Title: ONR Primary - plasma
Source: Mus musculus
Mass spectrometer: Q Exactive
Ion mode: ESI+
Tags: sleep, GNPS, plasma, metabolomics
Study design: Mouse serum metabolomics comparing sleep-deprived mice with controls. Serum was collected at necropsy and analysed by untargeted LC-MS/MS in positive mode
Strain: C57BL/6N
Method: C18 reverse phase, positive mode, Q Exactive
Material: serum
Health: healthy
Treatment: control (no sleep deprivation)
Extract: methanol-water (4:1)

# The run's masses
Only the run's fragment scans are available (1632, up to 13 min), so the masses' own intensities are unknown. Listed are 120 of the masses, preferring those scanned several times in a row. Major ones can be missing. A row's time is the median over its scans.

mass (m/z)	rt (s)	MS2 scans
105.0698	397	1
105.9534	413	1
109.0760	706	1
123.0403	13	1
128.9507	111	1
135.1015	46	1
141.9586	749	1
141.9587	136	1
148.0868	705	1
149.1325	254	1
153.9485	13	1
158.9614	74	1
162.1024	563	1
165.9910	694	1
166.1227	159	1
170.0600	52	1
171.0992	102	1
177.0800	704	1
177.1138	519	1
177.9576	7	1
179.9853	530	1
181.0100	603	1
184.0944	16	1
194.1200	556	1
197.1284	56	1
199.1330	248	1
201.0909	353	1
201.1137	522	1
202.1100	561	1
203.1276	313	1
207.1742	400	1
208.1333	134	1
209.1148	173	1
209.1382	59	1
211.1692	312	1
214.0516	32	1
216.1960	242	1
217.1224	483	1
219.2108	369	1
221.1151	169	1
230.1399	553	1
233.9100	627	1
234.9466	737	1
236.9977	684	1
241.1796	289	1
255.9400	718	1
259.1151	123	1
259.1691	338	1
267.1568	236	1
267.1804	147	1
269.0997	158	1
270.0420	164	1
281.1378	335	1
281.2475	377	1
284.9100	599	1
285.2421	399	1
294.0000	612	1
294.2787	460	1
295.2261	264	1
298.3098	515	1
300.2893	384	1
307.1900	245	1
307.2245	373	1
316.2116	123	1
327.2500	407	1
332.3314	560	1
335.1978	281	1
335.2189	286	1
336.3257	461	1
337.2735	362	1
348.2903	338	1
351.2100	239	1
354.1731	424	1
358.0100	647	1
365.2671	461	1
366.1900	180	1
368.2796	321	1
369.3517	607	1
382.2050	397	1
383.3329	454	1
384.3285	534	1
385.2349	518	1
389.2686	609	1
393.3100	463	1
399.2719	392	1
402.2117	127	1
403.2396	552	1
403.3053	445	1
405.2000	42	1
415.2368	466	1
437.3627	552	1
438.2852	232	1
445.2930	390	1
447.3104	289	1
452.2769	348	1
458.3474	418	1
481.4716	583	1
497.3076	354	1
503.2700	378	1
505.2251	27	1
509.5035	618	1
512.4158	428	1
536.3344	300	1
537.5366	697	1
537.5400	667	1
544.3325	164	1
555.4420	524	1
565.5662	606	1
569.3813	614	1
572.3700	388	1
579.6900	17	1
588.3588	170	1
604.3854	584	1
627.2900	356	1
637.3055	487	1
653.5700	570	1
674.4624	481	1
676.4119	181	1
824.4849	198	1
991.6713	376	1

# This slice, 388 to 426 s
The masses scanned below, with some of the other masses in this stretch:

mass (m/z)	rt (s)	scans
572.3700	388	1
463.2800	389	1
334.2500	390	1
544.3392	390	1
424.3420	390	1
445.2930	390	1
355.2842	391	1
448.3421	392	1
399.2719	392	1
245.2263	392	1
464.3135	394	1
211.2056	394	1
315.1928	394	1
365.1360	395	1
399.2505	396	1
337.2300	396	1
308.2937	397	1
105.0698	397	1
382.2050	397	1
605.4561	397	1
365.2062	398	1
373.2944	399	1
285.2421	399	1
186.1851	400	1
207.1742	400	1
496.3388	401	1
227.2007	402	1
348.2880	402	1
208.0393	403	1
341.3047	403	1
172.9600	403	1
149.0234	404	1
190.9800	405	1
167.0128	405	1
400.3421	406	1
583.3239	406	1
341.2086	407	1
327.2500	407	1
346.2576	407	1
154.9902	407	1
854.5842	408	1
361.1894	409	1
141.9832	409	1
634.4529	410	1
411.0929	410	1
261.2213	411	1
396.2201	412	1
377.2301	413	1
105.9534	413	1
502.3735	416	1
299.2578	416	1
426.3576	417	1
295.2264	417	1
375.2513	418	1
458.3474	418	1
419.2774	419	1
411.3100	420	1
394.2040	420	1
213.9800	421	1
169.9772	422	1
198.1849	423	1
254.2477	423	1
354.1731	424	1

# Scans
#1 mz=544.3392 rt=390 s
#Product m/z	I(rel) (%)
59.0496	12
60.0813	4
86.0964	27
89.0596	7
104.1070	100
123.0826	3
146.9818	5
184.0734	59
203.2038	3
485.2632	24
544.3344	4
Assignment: Lipid LPC 20:4 (C28H50NO7P, [M+H]+); chains and positions are not fixed.

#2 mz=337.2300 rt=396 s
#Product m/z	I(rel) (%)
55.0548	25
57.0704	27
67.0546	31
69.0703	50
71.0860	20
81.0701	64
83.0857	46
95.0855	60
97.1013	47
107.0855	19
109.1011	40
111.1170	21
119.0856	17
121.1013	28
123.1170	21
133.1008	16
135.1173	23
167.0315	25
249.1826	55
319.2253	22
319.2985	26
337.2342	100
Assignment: Small ions: 97.1013 C7H13+, 95.0855 C7H11+, 83.0857 C6H11+, 81.0701 C6H9+, 69.0703 C5H9+.

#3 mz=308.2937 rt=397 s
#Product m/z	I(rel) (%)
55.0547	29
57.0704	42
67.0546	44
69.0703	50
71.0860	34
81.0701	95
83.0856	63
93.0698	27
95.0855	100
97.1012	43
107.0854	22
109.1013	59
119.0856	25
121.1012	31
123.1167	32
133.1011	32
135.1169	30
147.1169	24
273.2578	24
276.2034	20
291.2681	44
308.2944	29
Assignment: Ion formula C20H38NO+; adduct and structure open.

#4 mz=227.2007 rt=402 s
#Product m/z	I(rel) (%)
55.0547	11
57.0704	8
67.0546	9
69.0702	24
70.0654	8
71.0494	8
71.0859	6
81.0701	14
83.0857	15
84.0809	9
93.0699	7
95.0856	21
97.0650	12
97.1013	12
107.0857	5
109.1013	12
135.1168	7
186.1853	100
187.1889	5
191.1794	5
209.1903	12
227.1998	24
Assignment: Precursor loses H2O to 209.1903. Fragment formulas: 209.1903 C14H25O+, 97.1013 C7H13+, 95.0856 C7H11+, 83.0857 C6H11+, 81.0701 C6H9+, 69.0702 C5H9+. C14H27O2+; most likely C14H26O2 as [M+H]+. No structure assigned.

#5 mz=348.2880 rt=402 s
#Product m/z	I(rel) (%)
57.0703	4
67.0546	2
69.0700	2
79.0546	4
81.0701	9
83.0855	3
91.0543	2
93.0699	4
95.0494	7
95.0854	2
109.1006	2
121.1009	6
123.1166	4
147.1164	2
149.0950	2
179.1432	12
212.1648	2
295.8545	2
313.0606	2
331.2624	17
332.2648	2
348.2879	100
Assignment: Precursor loses NH3 to 331.2624. Ion formula probably C22H38NO2+.
Possible structures for C22H34O2 [M+NH4]+ (probability):
  0.08 CCCCCCc1ccc(CCc2ccc(CCCCCC)o2)o1 (in silico)
  0.92 something else

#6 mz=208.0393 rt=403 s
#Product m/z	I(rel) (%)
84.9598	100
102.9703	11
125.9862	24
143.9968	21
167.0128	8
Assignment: Likely calcium adduct ion: CaC7H10N3O2+.

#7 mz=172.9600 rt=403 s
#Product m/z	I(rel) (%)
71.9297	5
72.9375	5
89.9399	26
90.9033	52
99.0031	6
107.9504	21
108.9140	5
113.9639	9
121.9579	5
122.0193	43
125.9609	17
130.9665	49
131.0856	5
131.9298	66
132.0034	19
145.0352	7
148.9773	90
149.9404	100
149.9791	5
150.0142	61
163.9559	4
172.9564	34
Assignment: Reads as inorganic or metal-containing ion.

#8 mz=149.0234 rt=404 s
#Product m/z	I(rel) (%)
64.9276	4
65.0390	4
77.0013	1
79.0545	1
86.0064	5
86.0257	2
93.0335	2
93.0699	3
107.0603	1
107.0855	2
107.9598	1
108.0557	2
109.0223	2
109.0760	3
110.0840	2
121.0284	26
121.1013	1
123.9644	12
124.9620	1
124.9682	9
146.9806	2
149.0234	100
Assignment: Precursor loses CO to 121.0284. Ion formula C8H5O3+; adduct and structure open. This scan alone may not settle the call.

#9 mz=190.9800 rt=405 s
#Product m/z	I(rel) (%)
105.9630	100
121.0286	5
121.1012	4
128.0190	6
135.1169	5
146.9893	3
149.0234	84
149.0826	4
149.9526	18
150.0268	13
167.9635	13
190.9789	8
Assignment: Reads as inorganic or metal-containing ion.

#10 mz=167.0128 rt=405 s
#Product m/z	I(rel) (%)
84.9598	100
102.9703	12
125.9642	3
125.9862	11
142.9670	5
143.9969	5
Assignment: Reads as inorganic or metal-containing ion.

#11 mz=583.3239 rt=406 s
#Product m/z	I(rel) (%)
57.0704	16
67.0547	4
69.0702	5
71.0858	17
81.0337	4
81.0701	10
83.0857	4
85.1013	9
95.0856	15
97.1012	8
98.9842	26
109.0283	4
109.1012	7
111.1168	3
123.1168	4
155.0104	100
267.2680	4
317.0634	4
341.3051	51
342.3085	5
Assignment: Likely the lipid LPI 18:0 (C27H53O12P, [M+H-H2O]+).

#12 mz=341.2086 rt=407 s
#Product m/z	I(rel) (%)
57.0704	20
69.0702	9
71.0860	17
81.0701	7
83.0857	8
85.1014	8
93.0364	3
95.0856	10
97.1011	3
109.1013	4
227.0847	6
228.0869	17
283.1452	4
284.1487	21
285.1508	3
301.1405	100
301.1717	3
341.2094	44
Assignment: Small ions: 95.0856 C7H11+, 85.1014 C6H13+, 71.0860 C5H11+, 69.0702 C5H9+, 57.0704 C4H9+.

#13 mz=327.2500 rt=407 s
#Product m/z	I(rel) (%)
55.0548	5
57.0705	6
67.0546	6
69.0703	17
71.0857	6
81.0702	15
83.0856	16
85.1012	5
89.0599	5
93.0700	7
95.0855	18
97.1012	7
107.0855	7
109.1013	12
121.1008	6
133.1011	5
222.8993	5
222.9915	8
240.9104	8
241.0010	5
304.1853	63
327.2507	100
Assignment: Ion formula C17H36NaO4+; adduct and structure open. Likely class: Organooxygen compounds. Another ion of the same compound would help confirm this.

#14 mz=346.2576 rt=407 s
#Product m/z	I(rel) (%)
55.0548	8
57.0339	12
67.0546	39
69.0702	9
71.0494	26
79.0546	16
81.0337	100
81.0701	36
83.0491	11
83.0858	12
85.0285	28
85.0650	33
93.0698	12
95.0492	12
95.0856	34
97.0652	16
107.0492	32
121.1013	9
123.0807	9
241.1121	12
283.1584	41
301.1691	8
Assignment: C18H36NO5+; most likely C18H32O5 as [M+NH4]+. No structure assigned.

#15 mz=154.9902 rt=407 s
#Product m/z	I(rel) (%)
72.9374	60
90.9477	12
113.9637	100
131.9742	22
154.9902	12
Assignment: Reads as inorganic or metal-containing ion.

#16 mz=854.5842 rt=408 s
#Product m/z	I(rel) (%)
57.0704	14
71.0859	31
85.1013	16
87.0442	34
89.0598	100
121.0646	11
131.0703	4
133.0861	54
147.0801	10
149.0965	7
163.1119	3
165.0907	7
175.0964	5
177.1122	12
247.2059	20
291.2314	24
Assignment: Tentatively CCCCCCCCCc1ccc(OCCOCCOCCOCCOCCOCCOCCOCCOCCOCCOCCOCCOCCOCCO)cc1 or a related isomer (C43H80O15, [M+NH4]+).
Possible structures for C43H80O15 [M+NH4]+ (probability):
  0.33 CCCCCCCCCc1ccc(OCCOCCOCCOCCOCCOCCOCCOCCOCCOCCOCCOCCOCCOCCO)cc1
  0.06 CCC(C)CCC(CC)c1ccc(OCCOCCOCCOCCOCCOCCOCCOCCOCCOCCOCCOCCOCCOCCO)cc1
  0.04 CCCCCCC(C)(C)c1ccc(OCCOCCOCCOCCOCCOCCOCCOCCOCCOCCOCCOCCOCCOCCO)cc1
  0.57 something else

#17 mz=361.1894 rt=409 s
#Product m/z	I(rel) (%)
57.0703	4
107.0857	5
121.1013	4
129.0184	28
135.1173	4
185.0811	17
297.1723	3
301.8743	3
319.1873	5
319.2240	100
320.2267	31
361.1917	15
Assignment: Small ions: 129.0184 C5H5O4+, 107.0857 C8H11+.

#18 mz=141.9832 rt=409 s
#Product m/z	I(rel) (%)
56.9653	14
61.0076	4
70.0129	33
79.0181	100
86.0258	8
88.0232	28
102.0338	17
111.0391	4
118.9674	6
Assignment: Small ions: 79.0181 C5H3O+.

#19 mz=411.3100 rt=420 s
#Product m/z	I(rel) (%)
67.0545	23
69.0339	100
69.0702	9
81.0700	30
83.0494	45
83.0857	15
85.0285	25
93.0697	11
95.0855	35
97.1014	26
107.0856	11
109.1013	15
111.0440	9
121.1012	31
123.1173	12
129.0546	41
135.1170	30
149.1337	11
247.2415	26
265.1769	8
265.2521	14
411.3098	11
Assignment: Precursor loses C6H10O4 to 265.2521. Assigned product ions: 83.0494 C5H7O+, 69.0339 C4H5O+. Tentatively Sorbitan monooleate, CCCCCCCCC=CCCCCCCCC(=O)OCC(O)C1OCC(O)C1O or a related isomer (C24H44O6, [M+H-H2O]+).
Possible structures (probability):
  0.42 Sorbitan monooleate, CCCCCCCCC=CCCCCCCCC(=O)OCC(O)C1OCC(O)C1O as [M+H-H2O]+
  0.22 CCCCCCCCC=CCCCCCCCC(=O)OC1COC2C(O)COC12 as [M+H]+
  0.05 CCCCCCCCC=CCCCCCCCC(=O)OC(CO)C1OCC(O)C1O as [M+H-H2O]+
  0.31 something else

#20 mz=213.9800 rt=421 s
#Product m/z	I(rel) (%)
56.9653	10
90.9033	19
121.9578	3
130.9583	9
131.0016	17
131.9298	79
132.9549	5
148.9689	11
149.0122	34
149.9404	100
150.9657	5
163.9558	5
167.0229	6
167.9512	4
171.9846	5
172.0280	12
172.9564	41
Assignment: Reads as inorganic or metal-containing ion.

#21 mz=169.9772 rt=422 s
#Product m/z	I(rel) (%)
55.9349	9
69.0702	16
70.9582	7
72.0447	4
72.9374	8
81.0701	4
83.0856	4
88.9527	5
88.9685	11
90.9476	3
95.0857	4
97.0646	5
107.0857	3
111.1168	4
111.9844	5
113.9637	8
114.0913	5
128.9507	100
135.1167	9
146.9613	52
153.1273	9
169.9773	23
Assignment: Reads as inorganic or metal-containing ion.

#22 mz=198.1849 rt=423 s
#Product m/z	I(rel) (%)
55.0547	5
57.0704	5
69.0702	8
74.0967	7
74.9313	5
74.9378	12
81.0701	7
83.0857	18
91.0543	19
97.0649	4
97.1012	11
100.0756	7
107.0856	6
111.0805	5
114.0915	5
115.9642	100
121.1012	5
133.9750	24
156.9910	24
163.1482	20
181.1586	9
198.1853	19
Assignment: Precursor loses H2O + NH3 to 163.1482. Ion formula C12H24NO+; adduct and structure open. Much of the strong signal is not assigned to this ion.

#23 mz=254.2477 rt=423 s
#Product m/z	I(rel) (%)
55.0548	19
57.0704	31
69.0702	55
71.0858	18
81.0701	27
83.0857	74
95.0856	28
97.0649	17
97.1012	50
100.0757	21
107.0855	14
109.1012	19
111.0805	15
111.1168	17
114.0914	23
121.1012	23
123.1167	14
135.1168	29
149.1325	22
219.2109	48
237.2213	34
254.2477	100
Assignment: Precursor loses NH3 to 237.2213, H2O + NH3 to 219.2109. Fragments: 83.0857 C6H11+, 69.0702 C5H9+. C16H32NO+; most likely C16H31NO as [M+H]+. No structure assigned.

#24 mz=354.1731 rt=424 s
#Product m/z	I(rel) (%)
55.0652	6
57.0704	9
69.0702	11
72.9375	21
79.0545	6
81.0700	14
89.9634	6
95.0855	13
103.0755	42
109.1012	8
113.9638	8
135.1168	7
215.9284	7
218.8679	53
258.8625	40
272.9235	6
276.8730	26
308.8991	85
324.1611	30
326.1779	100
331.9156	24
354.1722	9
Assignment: Precursor loses CO to 326.1779. Small ions: 103.0755 C5H11O2+, 95.0855 C7H11+, 81.0700 C6H9+, 69.0702 C5H9+, 57.0704 C4H9+.

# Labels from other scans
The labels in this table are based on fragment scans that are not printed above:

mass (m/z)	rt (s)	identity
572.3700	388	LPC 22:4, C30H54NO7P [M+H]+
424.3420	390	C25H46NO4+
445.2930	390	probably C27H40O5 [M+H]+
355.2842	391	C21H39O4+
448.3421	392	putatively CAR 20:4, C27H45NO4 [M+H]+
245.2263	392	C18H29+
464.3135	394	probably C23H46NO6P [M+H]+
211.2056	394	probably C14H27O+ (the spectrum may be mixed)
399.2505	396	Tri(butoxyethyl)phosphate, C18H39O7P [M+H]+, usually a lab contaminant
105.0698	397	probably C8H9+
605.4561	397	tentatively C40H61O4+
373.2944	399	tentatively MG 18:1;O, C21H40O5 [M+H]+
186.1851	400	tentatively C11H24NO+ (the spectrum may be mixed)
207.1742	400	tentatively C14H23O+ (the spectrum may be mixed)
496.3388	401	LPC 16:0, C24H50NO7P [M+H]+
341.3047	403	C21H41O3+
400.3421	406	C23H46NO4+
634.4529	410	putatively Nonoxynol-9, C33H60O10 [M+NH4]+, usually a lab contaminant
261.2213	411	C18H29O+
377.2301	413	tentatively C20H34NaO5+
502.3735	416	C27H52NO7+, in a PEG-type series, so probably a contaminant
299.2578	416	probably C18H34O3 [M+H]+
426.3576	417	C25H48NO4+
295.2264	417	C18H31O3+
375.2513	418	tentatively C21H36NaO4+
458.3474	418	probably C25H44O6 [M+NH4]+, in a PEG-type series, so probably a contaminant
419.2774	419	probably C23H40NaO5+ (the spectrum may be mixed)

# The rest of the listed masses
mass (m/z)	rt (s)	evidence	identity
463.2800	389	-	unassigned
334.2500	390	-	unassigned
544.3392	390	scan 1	LPC 20:4, C28H50NO7P [M+H]+
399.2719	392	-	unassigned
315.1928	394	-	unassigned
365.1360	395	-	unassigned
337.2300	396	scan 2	unassigned
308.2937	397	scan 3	C20H38NO+
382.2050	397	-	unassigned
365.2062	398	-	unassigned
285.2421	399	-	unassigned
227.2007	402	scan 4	probably C14H26O2 [M+H]+
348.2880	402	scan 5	tentatively C22H38NO2+
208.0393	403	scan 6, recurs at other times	probably a calcium adduct ion (perhaps background, or a peak's tail)
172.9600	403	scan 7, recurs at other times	probably an inorganic or metal-containing ion (perhaps background, or a peak's tail)
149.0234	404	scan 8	probably C8H5O3+
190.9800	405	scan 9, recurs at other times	probably an inorganic or metal-containing ion (perhaps background, or a peak's tail)
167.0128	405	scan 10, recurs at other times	probably an inorganic or metal-containing ion (perhaps background, or a peak's tail)
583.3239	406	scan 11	likely LPI 18:0, C27H53O12P [M+H-H2O]+
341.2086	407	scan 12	unassigned
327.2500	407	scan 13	probably C17H36NaO4+
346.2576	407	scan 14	probably C18H32O5 [M+NH4]+
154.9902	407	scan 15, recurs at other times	probably an inorganic or metal-containing ion (perhaps background, or a peak's tail)
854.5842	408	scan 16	tentatively CCCCCCCCCc1ccc(OCCOCCOCCOCCOCCOCCOCCOCCOCCOCCOCCOCCOCCOCCO)cc1 or an isomer, C43H80O15 [M+NH4]+, usually a lab contaminant
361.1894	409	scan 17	unassigned
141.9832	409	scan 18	unassigned
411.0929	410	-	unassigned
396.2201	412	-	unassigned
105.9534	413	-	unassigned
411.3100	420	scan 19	tentatively Sorbitan monooleate or an isomer, C24H44O6 [M+H-H2O]+, usually a lab contaminant
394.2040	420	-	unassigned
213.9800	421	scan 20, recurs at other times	probably an inorganic or metal-containing ion (perhaps background, or a peak's tail)
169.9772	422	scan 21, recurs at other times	probably an inorganic or metal-containing ion (perhaps background, or a peak's tail)
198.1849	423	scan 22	probably C12H24NO+ (the spectrum may be mixed)
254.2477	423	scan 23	probably C16H31NO [M+H]+
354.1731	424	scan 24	unassigned